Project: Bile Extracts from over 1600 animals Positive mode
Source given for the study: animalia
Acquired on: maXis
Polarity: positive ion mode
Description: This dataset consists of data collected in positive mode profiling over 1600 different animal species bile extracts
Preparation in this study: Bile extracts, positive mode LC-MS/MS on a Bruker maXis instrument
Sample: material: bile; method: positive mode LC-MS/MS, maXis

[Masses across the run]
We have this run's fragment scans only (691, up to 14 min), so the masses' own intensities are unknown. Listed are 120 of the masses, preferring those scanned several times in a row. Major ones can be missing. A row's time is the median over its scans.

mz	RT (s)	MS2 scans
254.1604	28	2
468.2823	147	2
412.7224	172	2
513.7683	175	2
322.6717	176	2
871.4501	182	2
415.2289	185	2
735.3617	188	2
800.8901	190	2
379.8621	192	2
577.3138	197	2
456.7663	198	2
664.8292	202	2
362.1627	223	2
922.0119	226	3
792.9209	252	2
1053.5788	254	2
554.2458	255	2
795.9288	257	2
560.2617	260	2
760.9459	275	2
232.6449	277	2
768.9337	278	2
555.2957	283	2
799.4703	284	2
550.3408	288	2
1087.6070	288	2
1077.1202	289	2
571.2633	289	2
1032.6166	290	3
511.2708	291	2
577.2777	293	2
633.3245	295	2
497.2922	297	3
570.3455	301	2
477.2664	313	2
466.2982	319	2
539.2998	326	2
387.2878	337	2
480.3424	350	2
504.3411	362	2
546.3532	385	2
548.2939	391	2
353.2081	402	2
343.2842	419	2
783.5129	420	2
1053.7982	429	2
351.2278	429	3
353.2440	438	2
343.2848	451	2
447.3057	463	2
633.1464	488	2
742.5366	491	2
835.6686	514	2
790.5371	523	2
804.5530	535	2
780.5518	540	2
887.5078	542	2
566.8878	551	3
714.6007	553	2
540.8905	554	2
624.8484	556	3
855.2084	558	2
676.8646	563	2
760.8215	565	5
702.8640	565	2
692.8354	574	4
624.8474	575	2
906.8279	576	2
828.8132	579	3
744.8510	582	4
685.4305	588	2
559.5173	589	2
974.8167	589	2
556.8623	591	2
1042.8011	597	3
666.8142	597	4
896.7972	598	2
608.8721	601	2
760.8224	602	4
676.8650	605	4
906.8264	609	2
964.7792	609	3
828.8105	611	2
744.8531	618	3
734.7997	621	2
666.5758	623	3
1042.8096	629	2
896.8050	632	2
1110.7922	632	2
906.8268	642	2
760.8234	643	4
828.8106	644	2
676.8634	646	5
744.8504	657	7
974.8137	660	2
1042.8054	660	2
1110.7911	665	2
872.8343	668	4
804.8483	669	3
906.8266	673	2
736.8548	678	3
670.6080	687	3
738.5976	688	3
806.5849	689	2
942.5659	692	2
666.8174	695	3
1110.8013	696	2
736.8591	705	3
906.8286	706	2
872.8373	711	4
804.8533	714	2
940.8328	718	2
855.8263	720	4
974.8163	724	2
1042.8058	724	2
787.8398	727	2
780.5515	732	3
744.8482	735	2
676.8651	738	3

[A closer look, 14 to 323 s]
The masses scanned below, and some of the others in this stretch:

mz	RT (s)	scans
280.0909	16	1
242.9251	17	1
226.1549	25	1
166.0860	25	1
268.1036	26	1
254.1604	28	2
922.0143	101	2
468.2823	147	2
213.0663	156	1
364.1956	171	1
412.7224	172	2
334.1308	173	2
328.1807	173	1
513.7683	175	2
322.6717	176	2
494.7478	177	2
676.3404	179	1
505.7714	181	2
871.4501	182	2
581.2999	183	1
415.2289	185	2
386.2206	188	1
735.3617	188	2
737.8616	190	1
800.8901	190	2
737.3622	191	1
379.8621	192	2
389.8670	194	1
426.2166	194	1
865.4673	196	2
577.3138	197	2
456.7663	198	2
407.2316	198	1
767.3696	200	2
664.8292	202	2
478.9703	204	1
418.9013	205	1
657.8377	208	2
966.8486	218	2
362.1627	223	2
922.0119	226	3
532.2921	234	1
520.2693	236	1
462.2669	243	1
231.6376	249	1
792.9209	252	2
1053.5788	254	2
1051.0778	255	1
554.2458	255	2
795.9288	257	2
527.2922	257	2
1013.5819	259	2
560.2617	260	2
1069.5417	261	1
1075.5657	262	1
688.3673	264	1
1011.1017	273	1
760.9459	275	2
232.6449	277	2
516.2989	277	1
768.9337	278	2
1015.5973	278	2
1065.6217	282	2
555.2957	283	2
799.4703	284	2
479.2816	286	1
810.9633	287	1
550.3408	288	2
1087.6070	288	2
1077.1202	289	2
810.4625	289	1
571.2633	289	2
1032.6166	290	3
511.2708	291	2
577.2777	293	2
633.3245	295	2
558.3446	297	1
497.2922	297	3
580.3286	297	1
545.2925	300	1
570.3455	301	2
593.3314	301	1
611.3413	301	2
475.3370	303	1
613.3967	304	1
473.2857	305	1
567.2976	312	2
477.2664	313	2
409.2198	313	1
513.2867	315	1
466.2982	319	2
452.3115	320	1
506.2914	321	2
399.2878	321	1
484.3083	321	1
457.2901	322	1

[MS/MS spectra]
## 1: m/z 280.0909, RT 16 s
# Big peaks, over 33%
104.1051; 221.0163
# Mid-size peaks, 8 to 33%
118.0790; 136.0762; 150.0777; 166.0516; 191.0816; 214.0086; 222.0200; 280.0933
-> Tentatively Glycero-3-phosphocholine, C[N+](C)(C)CCOP(=O)([O-])OCC(O)CO (C8H20NO6P, [M+Na]+). Likely class: Glycerophospholipids.
Peak formulas, by exact mass:
280.0933: precursor
221.0163: C5H11NaO6P+ (loss of C3H9N)
136.0762: C8H10NO+
104.1051: C5H14NO+
Chance of each structure for C8H20NO6P [M+Na]+:
Glycero-3-phosphocholine, C[N+](C)(C)CCOP(=O)([O-])OCC(O)CO: 0.58
beta-glycerylphosphocholine, C[N+](C)(C)CCOP(=O)([O-])OC(CO)CO: 0.13
not listed: 0.29

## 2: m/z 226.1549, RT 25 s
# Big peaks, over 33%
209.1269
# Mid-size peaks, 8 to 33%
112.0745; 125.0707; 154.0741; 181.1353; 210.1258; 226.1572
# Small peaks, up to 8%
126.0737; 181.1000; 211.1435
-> Likely formula C11H19N3O2 ([M+H]+, ion C11H20N3O2+).
Peak formulas, by exact mass:
209.1269: C11H17N2O2+ (loss of NH3)
125.0707: C6H9N2O+
112.0745: C6H10NO+
Chance of each structure for C11H19N3O2 [M+H]+:
NCCCCC1NC(=O)C2CCCN2C1=O: 0.39
not listed: 0.61

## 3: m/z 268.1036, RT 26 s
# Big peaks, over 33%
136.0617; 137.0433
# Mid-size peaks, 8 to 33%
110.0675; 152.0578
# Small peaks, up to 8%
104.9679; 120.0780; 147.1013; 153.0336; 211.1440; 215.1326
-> [M+H]+ of C10H13N5O4, probably Adenosine, Nc1ncnc2c1ncn2C1OC(CO)C(O)C1O.
Peak formulas, by exact mass:
136.0617: C5H6N5+ protonated adenine
Chance of each structure for C10H13N5O4 [M+H]+:
Adenosine, Nc1ncnc2c1ncn2C1OC(CO)C(O)C1O: 0.77
not listed: 0.23

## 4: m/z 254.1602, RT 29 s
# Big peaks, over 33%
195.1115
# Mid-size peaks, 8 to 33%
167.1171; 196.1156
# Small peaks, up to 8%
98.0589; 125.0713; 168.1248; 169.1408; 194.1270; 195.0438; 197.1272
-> Tentatively Verpacamide A, NC(N)=NCCCC1NC(=O)C2CCCN2C1=O or a related isomer (C11H19N5O2, [M+H]+). Likely class: Carboxylic acids and derivatives.
Peak formulas, by exact mass:
197.1272: C10H17N2O2+ (loss of CH3N3)
195.1115: C10H15N2O2+ (loss of CH5N3)
194.1270: C10H16N3O+ (loss of CH4N2O)
167.1171: C9H15N2O+ (loss of C2H5N3O)
125.0713: C6H9N2O+
98.0589: C5H8NO+

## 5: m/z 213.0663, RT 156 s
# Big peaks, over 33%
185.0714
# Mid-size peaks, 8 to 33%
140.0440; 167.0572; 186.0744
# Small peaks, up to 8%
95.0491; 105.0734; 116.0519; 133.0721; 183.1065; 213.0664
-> Likely formula C12H8N2O2 ([M+H]+, ion C12H9N2O2+). A better scan would help confirm this.
Peak formulas, by exact mass:
213.0664: precursor
185.0714: C11H9N2O+ (loss of CO)
Chance of each structure for C12H8N2O2 [M+H]+:
9H-beta-carboline-3-carboxylic acid, O=C(O)c1cc2c3ccccc3nc-2c[nH]1: 0.11
9H-pyrido[3,4-b]indole-3-carboxylic acid, O=C(O)c1cc2c(cn1)[nH]c1ccccc12: 0.04
not listed: 0.85

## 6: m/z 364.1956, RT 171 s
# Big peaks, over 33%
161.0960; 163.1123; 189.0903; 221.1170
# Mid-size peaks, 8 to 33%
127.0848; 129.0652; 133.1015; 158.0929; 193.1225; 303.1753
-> No formula scored well. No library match.

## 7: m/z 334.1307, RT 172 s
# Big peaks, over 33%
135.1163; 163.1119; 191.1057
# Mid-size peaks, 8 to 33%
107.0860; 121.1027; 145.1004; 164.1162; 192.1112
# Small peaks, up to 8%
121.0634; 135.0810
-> Best ion formula, uncertain: C14H24NO6S+.
Peak formulas, by exact mass:
191.1057: C12H15O2+
163.1119: C11H15O+
145.1004: C11H13+
135.1163: C10H15+
135.0810: C9H11O+
121.0634: C8H9O+
107.0860: C8H11+

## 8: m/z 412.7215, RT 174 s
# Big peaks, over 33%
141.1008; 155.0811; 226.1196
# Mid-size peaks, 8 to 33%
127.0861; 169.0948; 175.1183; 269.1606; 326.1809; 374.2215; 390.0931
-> No formula scored well. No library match.

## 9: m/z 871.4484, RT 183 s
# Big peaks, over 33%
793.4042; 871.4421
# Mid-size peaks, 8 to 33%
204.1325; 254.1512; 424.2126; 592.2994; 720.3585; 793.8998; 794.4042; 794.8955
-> Neutral losses: C6H6 to 793.4042. No formula scored well. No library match.

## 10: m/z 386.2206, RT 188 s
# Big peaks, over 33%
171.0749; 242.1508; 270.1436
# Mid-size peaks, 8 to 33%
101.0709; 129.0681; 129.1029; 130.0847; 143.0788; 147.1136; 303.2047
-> Small ions: 129.1029 C6H13N2O+, 101.0709 C4H9N2O+. No formula scored well. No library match.

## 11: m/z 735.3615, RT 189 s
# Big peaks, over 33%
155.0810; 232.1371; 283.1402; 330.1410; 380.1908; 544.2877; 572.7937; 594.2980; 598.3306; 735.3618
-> No formula scored well. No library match.

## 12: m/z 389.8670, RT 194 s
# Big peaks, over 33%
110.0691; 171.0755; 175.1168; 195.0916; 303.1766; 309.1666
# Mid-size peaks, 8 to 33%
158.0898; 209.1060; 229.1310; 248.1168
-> No formula scored well. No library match.

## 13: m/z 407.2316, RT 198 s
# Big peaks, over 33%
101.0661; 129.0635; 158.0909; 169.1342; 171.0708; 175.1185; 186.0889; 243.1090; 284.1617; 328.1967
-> Small ions: 169.1342 C9H17N2O+. No formula scored well. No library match.

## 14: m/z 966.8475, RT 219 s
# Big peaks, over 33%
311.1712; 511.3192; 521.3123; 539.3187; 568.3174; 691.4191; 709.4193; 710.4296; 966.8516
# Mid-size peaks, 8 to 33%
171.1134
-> Best ion formula, uncertain: C62H112NO6+. Much of the strong signal is not assigned to this ion.

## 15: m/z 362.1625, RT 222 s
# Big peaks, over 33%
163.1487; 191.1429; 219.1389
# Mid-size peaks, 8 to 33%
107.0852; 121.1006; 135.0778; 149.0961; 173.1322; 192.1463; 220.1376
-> Best ion formula, uncertain: C16H28NO6S+.
Peak formulas, by exact mass:
220.1376: C10H22NO2S+
191.1429: C13H19O+
173.1322: C13H17+
163.1487: C12H19+
149.0961: C10H13O+
121.1006: C9H13+
107.0852: C8H11+

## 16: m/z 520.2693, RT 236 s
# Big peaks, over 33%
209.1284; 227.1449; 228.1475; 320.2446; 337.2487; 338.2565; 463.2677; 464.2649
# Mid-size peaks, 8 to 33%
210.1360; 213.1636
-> The ion is C26H43NNaO6S+. A better scan would help confirm this.
Peak formulas, by exact mass:
320.2446: C16H34NO5+
213.1636: C16H21+

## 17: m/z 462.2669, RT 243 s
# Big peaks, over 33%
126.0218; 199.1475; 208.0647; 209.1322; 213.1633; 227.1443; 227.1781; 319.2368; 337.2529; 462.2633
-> Best ion formula, uncertain: C26H40NO4S+.
Peak formulas, by exact mass:
462.2633: precursor
227.1781: C17H23+
213.1633: C16H21+
209.1322: C16H17+
208.0647: C7H14NO4S+
199.1475: C15H19+
126.0218: C2H8NO3S+

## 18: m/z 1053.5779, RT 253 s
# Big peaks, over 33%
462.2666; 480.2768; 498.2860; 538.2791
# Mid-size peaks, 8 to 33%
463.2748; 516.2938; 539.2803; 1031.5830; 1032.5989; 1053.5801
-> The ion is C52H90N2NaO14S2+.

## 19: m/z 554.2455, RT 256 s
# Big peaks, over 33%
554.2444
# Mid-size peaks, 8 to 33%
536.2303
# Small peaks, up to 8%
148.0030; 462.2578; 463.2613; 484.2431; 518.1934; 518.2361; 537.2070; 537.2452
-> Best ion formula, uncertain: C29H36N3O8+. A better scan would help confirm this.

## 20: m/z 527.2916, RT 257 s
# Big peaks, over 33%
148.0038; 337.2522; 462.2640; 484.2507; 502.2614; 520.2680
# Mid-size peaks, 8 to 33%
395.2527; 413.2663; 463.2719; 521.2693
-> Neutral losses: CH2O2 + H2O to 463.2719, C5H8O4 to 395.2527. No formula scored well. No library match.

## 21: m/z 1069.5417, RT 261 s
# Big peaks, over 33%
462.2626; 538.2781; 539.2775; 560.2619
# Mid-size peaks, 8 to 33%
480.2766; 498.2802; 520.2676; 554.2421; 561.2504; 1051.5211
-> The ion is C52H90KN2O14S2+. Another ion of the same compound would help confirm this. Much of the strong signal is not assigned to this ion.

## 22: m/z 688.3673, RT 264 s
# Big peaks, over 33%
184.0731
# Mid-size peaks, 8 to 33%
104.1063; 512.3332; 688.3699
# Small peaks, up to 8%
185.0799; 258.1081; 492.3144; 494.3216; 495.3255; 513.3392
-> Neutral losses: C6H8O6 to 512.3332. Small ions: 104.1063 C5H14NO+. Commonly read as 104.1063 (choline), though other structures fit. No formula scored well. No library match.

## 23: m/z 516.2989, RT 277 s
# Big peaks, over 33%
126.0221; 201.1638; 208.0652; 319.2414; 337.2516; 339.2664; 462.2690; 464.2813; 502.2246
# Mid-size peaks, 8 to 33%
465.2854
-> The ion is C26H46NO7S+.
Peak formulas, by exact mass:
462.2690: C26H40NO4S+ (loss of 3 H2O)
339.2664: C24H35O+
201.1638: C15H21+
126.0221: C2H8NO3S+

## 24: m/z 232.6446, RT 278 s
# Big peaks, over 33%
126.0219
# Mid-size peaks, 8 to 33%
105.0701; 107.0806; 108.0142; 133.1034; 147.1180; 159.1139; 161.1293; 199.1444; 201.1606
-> No formula scored well. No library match.

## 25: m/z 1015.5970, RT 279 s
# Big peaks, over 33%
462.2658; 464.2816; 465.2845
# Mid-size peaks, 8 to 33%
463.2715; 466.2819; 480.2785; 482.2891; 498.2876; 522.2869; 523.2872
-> Best ion formula, uncertain: C54H88NaO16+. Another ion of the same compound would help confirm this. Much of the strong signal is not assigned to this ion.

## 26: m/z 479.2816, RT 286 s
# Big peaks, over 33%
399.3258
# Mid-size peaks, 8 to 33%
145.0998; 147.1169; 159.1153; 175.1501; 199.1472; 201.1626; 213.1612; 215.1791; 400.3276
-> Likely formula C27H46O7S ([M+H-2H2O]+, ion C27H43O5S+).
Peak formulas, by exact mass:
399.3258: C27H43O2+ (loss of SO3)
215.1791: C16H23+
213.1612: C16H21+
201.1626: C15H21+
199.1472: C15H19+
175.1501: C10H23S+
159.1153: C12H15+
147.1169: C11H15+
145.0998: C11H13+

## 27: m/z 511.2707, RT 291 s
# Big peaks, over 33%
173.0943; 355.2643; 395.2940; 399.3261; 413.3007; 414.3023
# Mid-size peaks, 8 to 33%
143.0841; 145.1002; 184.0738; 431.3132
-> Best ion formula, uncertain: C27H43O7S+.
Peak formulas, by exact mass:
431.3132: C27H43O4+ (loss of SO3)
413.3007: C27H41O3+ (loss of H2O4S)
395.2940: C24H43O2S+
173.0943: C12H13O+
145.1002: C11H13+
143.0841: C11H11+

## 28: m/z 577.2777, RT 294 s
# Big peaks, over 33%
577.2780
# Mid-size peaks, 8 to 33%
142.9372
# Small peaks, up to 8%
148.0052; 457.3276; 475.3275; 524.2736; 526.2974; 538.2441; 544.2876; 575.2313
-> No formula scored well. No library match.

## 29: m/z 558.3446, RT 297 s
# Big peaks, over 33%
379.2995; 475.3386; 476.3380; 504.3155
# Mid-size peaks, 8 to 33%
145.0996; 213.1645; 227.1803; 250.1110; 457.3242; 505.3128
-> Tentatively CC(CCCC(C)C1CCC2C3C(O)CC4CC(O)CCC4(C)C3CC(O)C12C)C(=O)NCCS(=O)(=O)O or a related isomer (C29H51NO7S, [M+H]+). Likely class: Steroids and steroid derivatives.
Peak formulas, by exact mass:
505.3128: C26H49O7S+ (loss of C3H3N)
504.3155: C29H46NO4S+ (loss of 3 H2O)
250.1110: C10H20NO4S+
145.0996: C11H13+
Chance of each structure for C29H51NO7S [M+H]+:
CC(CCCC(C)C1CCC2C3C(O)CC4CC(O)CCC4(C)C3CC(O)C12C)C(=O)NCCS(=O)(=O)O: 0.39
not listed: 0.61

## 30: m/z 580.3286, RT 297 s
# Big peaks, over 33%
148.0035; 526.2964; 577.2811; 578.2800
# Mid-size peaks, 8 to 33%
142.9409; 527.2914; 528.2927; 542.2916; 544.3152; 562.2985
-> Appears at about the same time as scan 29, and the two masses fit one molecule, C29H51NO7S, as [M+H]+ there and [M+Na]+ here. The ion is then C29H51NNaO7S+.
Peak formulas, by exact mass:
142.9409: C2NaO4S+

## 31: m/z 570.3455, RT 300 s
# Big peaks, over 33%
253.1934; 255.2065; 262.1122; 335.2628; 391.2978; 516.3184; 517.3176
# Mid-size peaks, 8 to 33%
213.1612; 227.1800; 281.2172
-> Likely formula C30H51NO7S ([M+H]+, ion C30H52NO7S+).
Peak formulas, by exact mass:
517.3176: C27H49O7S+ (loss of C3H3N)
262.1122: C11H20NO4S+
253.1934: C19H25+
213.1612: C16H21+
Chance of each structure:
CC(C=CC(C)C1CCC2C3C(O)CC4CC(O)CCC4(C)C3CC(O)C12C)C(C)C(=O)NCCS(=O)(=O)O as [M+H]+ (in silico): 0.10
CC(CCC(C)(O)C(C)C(=O)NCCS(=O)(=O)O)C1CCC2C3C(O)CC4CC(O)CCC4(C)C3CC(O)C12C as [M+H-H2O]+ (in silico): 0.04
not listed: 0.86

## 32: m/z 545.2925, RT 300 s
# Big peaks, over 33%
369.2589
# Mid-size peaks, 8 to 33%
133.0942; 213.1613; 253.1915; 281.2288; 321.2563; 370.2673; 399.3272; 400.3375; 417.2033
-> Best ion formula, uncertain: C29H46NaO6S+. Another ion of the same compound would help confirm this.
Peak formulas, by exact mass:
399.3272: C27H43O2+

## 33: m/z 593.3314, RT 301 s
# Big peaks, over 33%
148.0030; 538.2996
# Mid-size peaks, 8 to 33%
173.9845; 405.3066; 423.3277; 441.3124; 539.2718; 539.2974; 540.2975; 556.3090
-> Best ion formula, uncertain: C30H51NNaO7S+. What was isolated is the M+1 isotope of that ion.

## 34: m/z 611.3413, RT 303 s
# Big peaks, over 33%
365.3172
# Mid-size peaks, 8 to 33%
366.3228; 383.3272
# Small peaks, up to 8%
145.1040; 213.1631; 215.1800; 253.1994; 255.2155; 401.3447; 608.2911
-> Best ion formula, uncertain: C32H51O11+. Another ion of the same compound would help confirm this.
Peak formulas, by exact mass:
383.3272: C27H43O+
365.3172: C27H41+
215.1800: C16H23+
213.1631: C16H21+

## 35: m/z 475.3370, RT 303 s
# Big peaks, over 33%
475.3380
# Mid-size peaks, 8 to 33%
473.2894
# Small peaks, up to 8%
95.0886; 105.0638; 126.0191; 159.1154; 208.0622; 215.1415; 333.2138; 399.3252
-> Best ion formula, uncertain: C29H47O5+. A better scan would help confirm this.

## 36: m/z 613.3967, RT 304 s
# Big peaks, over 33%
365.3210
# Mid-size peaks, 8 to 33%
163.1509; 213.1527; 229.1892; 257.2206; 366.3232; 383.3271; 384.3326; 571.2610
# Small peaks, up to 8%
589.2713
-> Best ion formula, uncertain: C33H57O10+. A better scan would help confirm this. Much of the strong signal is not assigned to this ion.

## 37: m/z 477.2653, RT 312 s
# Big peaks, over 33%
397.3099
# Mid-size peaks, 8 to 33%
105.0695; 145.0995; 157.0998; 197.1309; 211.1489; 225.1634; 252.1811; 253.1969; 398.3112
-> Best ion formula, uncertain: C27H41O5S+. Another ion of the same compound would help confirm this.
Peak formulas, by exact mass:
397.3099: C27H41O2+ (loss of SO3)
253.1969: C16H29S+
225.1634: C17H21+
197.1309: C15H17+
157.0998: C12H13+
145.0995: C11H13+
105.0695: C8H9+

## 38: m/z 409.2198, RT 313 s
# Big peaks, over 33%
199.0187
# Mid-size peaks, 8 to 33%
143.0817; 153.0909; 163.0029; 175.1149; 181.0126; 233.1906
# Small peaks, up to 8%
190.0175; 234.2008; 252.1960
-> Best ion formula, uncertain: C20H34NaO7+. Another ion of the same compound would help confirm this.

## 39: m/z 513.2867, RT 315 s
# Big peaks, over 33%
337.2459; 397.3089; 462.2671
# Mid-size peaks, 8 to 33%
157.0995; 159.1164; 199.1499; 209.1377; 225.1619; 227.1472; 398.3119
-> Best ion formula, uncertain: C27H45O7S+. Likely class: Steroids and steroid derivatives.
Peak formulas, by exact mass:
397.3089: C24H45O2S+
227.1472: C13H23OS+
225.1619: C17H21+
209.1377: C9H21O5+
199.1499: C12H23S+
159.1164: C12H15+
157.0995: C12H13+

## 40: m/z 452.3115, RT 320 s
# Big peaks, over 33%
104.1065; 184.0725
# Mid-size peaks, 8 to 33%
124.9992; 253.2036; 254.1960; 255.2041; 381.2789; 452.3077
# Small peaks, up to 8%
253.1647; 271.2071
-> A weak lead: LPC O-14:1, C22H46NO6P, [M+H]+.
Peak formulas, by exact mass:
452.3077: precursor
271.2071: C19H27O+
184.0725: C5H15NO4P+
124.9992: C2H6O4P+
104.1065: C5H14NO+

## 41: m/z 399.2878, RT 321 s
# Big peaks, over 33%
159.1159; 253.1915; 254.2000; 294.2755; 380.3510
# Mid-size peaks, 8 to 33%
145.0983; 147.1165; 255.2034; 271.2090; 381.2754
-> Likely formula C26H42O5 ([M+H-2H2O]+, ion C26H39O3+).
Peak formulas, by exact mass:
381.2754: C26H37O2+ (loss of H2O)
253.1915: C19H25+
159.1159: C12H15+
147.1165: C11H15+

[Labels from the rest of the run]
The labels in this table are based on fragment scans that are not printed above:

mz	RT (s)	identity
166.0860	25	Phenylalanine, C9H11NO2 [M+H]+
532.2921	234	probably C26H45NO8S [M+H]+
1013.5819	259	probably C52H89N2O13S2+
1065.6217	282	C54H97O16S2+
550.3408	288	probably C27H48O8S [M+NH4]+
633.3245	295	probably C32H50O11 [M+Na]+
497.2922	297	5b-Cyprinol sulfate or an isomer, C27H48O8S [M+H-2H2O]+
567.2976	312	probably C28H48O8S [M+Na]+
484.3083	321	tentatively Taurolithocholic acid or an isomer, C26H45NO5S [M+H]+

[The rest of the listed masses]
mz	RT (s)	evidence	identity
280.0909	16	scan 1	tentatively Glycero-3-phosphocholine, C8H20NO6P [M+Na]+
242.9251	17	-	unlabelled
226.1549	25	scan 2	probably C11H19N3O2 [M+H]+
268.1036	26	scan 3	likely Adenosine, C10H13N5O4 [M+H]+
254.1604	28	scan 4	tentatively Verpacamide A or an isomer, C11H19N5O2 [M+H]+
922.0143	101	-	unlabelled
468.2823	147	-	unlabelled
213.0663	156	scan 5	probably C12H8N2O2 [M+H]+
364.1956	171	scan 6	unlabelled
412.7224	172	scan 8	unlabelled
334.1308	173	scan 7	tentatively C14H24NO6S+
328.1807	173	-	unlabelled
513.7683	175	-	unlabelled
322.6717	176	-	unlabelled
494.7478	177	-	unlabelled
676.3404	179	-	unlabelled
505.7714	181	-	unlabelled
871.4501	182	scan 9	unlabelled
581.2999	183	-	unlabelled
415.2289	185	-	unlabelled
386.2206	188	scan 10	unlabelled
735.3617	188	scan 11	unlabelled
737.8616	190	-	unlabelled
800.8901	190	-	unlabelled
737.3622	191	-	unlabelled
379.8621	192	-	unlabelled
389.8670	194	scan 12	unlabelled
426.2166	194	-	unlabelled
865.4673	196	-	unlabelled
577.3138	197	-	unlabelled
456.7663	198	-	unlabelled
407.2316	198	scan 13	unlabelled
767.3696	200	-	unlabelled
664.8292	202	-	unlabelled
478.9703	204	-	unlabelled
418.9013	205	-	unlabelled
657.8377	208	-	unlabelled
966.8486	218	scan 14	tentatively C62H112NO6+ (the spectrum may be mixed)
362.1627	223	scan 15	tentatively C16H28NO6S+
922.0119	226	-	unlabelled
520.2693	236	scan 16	probably C26H43NNaO6S+
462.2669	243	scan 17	tentatively C26H40NO4S+
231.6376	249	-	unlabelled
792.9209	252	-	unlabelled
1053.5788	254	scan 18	probably C52H90N2NaO14S2+
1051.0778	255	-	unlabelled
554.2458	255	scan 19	tentatively C29H36N3O8+
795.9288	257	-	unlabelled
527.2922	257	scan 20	unlabelled
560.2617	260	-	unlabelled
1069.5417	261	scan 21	probably C52H90KN2O14S2+ (the spectrum may be mixed)
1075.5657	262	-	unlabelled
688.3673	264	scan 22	unlabelled
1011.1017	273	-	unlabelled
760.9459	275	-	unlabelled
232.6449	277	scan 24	unlabelled
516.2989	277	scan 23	C26H46NO7S+
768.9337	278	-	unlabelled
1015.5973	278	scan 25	tentatively C54H88NaO16+ (the spectrum may be mixed)
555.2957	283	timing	probably [M+Na]+ of the molecule that gives 550.3408 (C27H48O8S)
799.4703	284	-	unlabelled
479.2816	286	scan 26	probably C27H46O7S [M+H-2H2O]+
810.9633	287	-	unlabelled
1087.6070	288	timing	probably [2M+Na]+ of the molecule that gives 550.3408 (C27H48O8S)
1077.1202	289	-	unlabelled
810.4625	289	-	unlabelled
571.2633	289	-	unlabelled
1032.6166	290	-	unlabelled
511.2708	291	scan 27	tentatively C27H43O7S+
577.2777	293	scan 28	unlabelled
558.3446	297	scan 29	tentatively CC(CCCC(C)C1CCC2C3C(O)CC4CC(O)CCC4(C)C3CC(O)C12C)C(=O)NCCS(=O)(=O)O or an isomer, C29H51NO7S [M+H]+
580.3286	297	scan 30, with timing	probably [M+Na]+ of the molecule that gives 558.3446 (C29H51NO7S)
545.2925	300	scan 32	tentatively C29H46NaO6S+
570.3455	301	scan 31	probably C30H51NO7S [M+H]+
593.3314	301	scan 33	perhaps an isotope peak of C30H51NNaO7S+
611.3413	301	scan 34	tentatively C32H51O11+
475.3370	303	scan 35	tentatively C29H47O5+
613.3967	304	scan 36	tentatively C33H57O10+ (the spectrum may be mixed)
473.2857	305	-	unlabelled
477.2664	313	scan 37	tentatively C27H41O5S+
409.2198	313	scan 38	tentatively C20H34NaO7+
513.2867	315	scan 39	tentatively C27H45O7S+
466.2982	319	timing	probably [M+H-H2O]+ of the molecule that gives 484.3083 (tentatively Taurolithocholic acid or an isomer)
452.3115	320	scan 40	tentatively LPC O-14:1, C22H46NO6P [M+H]+
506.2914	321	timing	probably [M+Na]+ of the molecule that gives 484.3083 (tentatively Taurolithocholic acid or an isomer)
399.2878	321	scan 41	probably C26H42O5 [M+H-2H2O]+
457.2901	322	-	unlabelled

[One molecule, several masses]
- At 288 s, 3 masses probably come from one molecule, C27H48O8S: 550.3408 [M+NH4]+, 555.2957 [M+Na]+ and 1087.6070 [2M+Na]+.
- At 297 s, 2 masses probably come from one molecule, tentatively CC(CCCC(C)C1CCC2C3C(O)CC4CC(O)CCC4(C)C3CC(O)C12C)C(=O)NCCS(=O)(=O)O or an isomer (C29H51NO7S): 558.3446 [M+H]+ and 580.3286 [M+Na]+.
- At 321 s, 3 masses probably come from one molecule, tentatively Taurolithocholic acid or an isomer (C26H45NO5S): 484.3083 [M+H]+, 506.2914 [M+Na]+ and 466.2982 [M+H-H2O]+.